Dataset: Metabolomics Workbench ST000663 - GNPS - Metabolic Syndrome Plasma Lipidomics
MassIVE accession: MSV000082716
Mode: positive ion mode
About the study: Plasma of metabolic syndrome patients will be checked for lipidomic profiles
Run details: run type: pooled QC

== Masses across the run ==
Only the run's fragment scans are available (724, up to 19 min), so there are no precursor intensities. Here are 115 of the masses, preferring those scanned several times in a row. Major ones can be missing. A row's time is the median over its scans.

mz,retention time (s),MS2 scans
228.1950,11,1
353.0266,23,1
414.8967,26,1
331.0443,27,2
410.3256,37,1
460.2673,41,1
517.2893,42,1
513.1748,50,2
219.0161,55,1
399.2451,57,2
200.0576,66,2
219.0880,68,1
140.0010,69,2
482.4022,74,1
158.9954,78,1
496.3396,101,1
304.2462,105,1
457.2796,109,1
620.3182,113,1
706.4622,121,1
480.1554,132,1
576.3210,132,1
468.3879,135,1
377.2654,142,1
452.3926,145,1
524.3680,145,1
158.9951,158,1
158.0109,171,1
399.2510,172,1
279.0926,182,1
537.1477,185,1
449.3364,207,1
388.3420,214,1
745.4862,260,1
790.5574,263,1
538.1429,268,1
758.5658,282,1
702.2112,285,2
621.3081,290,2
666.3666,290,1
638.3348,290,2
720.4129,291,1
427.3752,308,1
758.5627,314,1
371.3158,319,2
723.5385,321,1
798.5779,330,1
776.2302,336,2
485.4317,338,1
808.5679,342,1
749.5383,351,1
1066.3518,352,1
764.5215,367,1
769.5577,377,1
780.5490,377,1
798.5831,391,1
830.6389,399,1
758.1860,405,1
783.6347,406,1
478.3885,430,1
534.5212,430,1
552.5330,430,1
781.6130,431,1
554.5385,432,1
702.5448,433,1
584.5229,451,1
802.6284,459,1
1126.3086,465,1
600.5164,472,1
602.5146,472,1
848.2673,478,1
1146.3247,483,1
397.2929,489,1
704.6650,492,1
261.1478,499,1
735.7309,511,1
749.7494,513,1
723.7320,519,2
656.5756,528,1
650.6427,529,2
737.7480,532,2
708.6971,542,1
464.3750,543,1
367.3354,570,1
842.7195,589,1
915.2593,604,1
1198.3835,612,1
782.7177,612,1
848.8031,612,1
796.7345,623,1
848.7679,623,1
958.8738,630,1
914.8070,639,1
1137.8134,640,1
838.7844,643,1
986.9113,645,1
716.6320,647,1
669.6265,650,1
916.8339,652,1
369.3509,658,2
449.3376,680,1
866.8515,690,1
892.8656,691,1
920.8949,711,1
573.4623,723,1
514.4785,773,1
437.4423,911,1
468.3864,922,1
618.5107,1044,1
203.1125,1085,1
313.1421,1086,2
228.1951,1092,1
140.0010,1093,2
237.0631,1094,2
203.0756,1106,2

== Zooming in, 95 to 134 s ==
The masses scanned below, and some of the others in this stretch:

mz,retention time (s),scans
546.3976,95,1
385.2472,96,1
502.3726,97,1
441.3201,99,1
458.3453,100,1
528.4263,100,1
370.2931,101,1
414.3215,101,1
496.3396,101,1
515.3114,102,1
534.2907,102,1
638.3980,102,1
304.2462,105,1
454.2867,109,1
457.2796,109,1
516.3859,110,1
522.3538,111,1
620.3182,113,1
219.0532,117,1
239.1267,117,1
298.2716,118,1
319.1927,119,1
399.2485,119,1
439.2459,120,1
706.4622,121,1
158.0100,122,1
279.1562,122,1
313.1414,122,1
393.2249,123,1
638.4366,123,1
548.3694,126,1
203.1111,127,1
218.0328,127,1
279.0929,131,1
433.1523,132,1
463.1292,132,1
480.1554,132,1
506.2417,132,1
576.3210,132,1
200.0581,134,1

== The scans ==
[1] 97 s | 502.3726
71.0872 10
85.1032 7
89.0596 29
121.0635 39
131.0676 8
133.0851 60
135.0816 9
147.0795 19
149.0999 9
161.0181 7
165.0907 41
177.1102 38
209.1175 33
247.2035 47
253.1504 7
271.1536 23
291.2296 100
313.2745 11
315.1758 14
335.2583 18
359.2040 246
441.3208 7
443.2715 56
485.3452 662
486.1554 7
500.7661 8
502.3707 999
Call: Best ion formula, uncertain: C27H52NO7+. Another ion of the same compound would help confirm this. (p = 0.70).
Peaks:
- 165.0907 C10H13O2+
- 209.1175 C12H17O3+
- 485.3452 C27H49O7+ (loss of NH3)
- 502.3707 C27H52NO7+ precursor

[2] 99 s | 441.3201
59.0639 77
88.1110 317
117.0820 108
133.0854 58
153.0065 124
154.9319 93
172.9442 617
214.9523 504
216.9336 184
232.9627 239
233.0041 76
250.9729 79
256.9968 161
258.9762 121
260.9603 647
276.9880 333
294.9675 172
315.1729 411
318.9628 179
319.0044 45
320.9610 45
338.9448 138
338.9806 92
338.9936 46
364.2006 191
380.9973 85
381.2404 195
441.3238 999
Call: Best ion formula, uncertain: C25H45O6+. A better scan would help confirm this. Some main peaks are unassigned, so the spectrum may be mixed.

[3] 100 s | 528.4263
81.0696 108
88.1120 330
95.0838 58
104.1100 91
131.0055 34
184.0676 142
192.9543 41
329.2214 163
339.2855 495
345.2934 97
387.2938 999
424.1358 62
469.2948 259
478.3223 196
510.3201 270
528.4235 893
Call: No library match. No formula scored well. Low-mass fragments fit 88.1120 C5H14N+, 81.0696 C6H9+.

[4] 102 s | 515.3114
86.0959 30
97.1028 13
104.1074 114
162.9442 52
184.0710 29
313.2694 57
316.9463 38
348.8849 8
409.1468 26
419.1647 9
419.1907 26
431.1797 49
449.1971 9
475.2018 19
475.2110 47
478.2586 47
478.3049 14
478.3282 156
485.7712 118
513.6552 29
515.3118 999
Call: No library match. No formula scored well. Low-mass fragments fit 104.1074 C5H14NO+, 86.0959 C5H12N+. Commonly read as 104.1074 (choline), though other structures fit.

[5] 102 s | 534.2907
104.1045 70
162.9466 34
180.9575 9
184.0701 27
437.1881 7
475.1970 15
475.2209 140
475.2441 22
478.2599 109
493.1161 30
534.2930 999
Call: Best ion formula, uncertain: C24H50KNO7P+. Another ion of the same compound would help confirm this.

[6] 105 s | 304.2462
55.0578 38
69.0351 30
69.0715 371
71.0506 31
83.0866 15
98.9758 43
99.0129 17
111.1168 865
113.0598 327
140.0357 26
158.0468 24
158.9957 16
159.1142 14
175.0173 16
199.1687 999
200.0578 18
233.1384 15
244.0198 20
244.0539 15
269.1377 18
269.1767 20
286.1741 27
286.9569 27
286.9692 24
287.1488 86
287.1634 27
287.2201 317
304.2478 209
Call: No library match. No formula scored well. Losses from the precursor: NH3 to 287.2201. Low-mass fragments fit 111.1168 C8H15+.

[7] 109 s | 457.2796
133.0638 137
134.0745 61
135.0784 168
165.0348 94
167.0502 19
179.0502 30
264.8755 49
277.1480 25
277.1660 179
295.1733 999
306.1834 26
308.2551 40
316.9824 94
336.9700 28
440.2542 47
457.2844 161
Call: Likely formula C25H44O3S2 ([M+H]+, ion C25H45O3S2+). (p = 0.78).
Peaks:
- 133.0638 C9H9O+
- 277.1660 C14H29OS2+
- 295.1733 C17H27O2S+
- 457.2844 C25H45O3S2+ precursor

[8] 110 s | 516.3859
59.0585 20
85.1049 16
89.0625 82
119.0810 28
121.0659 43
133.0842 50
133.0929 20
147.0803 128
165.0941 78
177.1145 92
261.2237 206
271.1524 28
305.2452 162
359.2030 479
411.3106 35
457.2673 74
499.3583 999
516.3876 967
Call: Best ion formula, uncertain: C28H54NO7+. A better scan would help confirm this.

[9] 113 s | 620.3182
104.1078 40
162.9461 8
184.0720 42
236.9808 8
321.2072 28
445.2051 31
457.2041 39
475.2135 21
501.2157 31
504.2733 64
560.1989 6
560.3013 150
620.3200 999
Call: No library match. No formula scored well. Losses from the precursor: C2H4O2 to 560.3013. Low-mass fragments fit 104.1078 C5H14NO+. Commonly read as 104.1078 (choline), though other structures fit.

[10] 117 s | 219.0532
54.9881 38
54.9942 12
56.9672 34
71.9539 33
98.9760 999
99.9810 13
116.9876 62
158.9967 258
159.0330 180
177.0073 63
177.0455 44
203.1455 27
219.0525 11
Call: Reads as metal adduct ion. (p = 0.60)

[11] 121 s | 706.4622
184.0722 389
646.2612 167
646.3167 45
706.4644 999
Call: Probably PS 30:1, C36H68NO10P, as [M+H]+. (p = 0.82).
Peaks:
- 184.0722 C5H15NO4P+
- 706.4644 C36H69NO10P+ precursor

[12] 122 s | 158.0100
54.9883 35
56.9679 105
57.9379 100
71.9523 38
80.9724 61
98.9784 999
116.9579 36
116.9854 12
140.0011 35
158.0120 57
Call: Reads as inorganic or metal-containing ion. (p = 0.80)

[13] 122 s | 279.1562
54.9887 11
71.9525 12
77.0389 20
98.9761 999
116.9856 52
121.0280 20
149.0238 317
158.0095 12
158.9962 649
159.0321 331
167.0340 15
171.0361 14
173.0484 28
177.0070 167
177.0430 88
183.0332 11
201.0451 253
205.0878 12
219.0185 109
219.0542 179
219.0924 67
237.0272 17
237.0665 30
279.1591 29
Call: Reads as calcium adduct ion (CaC10H27N2O4+). (p = 0.73)

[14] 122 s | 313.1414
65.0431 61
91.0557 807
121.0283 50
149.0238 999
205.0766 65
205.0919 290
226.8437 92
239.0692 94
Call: Composition C19H21O4+; not identified further. A better scan would help confirm this.

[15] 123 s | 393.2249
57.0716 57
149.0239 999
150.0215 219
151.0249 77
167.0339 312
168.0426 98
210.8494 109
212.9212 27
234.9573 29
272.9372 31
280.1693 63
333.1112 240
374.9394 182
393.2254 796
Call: Likely formula C22H32O6 ([M+H]+, ion C22H33O6+). A better scan would help confirm this. (p = 0.76).
Peaks:
- 149.0239 C8H5O3+
- 167.0339 C8H7O4+
- 393.2254 C22H33O6+ precursor
Structure candidates for C22H32O6 [M+H]+, most likely first:
- CCCCCCOC(=O)COC(=O)c1ccccc1C(=O)OCCCCCC (0.27)
- something else (0.73)

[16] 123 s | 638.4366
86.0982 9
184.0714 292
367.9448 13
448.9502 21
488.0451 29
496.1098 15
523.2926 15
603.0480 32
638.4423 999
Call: Best ion formula, uncertain: C32H65NO9P+. A better scan would help confirm this.

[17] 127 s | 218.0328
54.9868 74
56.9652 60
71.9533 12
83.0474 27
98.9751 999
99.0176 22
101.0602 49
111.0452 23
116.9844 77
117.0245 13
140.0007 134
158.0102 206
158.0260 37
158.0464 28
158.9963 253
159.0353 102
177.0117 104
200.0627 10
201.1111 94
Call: Reads as calcium adduct ion (CaC6H12NO5+). (p = 0.62)

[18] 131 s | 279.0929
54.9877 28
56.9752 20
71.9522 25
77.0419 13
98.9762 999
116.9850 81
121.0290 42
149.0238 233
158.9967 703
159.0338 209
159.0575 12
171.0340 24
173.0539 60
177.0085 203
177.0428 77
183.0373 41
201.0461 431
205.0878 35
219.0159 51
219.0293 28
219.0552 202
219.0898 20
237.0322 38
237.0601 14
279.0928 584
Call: Composition C18H16OP+; not identified further. Some main peaks are unassigned, so the spectrum may be mixed.

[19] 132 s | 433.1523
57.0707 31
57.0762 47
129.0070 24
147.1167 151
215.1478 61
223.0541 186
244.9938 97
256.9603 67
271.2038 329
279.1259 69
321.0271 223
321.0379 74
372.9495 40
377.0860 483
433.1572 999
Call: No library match. No formula scored well. Low-mass fragments fit 147.1167 C11H15+, 57.0707 C4H9+.

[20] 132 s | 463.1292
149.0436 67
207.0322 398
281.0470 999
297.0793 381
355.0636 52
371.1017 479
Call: Reads as siloxane background ion. (p = 0.95)

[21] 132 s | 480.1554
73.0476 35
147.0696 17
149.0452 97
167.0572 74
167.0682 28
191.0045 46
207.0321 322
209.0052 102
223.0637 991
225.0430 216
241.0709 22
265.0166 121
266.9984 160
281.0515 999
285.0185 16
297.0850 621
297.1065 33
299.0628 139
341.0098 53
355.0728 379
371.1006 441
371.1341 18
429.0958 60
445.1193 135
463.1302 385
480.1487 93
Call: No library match. No formula scored well. Losses from the precursor: NH3 to 463.1302, H2O + NH3 to 445.1193.

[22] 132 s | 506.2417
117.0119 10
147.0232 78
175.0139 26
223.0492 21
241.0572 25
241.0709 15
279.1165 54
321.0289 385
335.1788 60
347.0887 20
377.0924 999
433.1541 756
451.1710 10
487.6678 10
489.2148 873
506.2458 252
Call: Likely formula C23H38O7P2 ([M+NH4]+, ion C23H42NO7P2+). (p = 0.81).
Peaks:
- 279.1165 C15H20O3P+
- 321.0289 C11H15O7P2+
- 335.1788 C19H28O3P+
- 377.0924 C15H23O7P2+
- 433.1541 C19H31O7P2+ (loss of C4H11N)
- 489.2148 C23H39O7P2+ (loss of NH3)
- 506.2458 C23H42NO7P2+ precursor
Structure candidates for C23H38O7P2 [M+NH4]+, most likely first:
- CC(C)(C)c1cc(C(C)(C)C)c(OP2OCC3(CO2)COP(=O)(O)OC3)c(C(C)(C)C)c1 (in silico) (0.18)
- something else (0.82)

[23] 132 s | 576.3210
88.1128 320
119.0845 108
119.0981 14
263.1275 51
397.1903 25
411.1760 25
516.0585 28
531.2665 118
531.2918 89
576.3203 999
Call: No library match. No formula scored well. Losses from the precursor: C2H7N to 531.2665. Low-mass fragments fit 88.1128 C5H14N+.

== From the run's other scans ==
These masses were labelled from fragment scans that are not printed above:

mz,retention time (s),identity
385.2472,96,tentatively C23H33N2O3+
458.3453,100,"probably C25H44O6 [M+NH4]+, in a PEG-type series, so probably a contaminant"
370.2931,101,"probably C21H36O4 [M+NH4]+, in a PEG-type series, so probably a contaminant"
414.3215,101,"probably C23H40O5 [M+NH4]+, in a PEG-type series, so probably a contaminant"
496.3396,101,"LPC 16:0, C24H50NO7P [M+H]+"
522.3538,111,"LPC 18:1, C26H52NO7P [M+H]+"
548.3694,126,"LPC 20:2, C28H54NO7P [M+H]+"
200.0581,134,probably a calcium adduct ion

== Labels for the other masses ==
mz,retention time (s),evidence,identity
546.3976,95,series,"probably an ethoxylated polymer, one of a series 44.026 Da apart in neutral mass"
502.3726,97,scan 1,"tentatively C27H52NO7+, in a PEG-type series, so probably a contaminant"
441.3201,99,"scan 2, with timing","probably [M+H]+ of the molecule that gives 458.3453 (C25H44O6), in a PEG-type series, so probably a contaminant"
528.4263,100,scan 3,unlabelled
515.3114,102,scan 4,unlabelled
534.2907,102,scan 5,tentatively C24H50KNO7P+
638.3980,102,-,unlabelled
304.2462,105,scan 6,unlabelled
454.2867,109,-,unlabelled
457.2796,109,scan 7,probably C25H44O3S2 [M+H]+
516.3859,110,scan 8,tentatively C28H54NO7+
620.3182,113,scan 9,unlabelled
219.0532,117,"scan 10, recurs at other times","probably a metal adduct ion (perhaps background, or a peak's tail)"
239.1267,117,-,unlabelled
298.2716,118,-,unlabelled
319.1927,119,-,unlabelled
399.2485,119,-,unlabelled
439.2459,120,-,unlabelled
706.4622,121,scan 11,"likely PS 30:1, C36H68NO10P [M+H]+"
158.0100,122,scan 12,probably an inorganic or metal-containing ion
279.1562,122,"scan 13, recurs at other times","probably a calcium adduct ion (perhaps background, or a peak's tail)"
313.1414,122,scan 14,probably C19H21O4+
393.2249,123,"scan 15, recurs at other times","probably C22H32O6 [M+H]+ (perhaps background, or a peak's tail)"
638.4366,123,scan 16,tentatively C32H65NO9P+
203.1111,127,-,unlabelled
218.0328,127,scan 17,probably a calcium adduct ion
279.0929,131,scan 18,probably C18H16OP+ (the spectrum may be mixed)
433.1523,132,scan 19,unlabelled
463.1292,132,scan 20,probably a siloxane background ion
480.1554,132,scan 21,unlabelled
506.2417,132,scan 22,probably C23H38O7P2 [M+NH4]+
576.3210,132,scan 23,unlabelled

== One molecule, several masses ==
- At 100 s, 2 masses probably come from one molecule, C25H44O6, in a PEG-type series, so probably a contaminant: 458.3453 [M+NH4]+ and 441.3201 [M+H]+.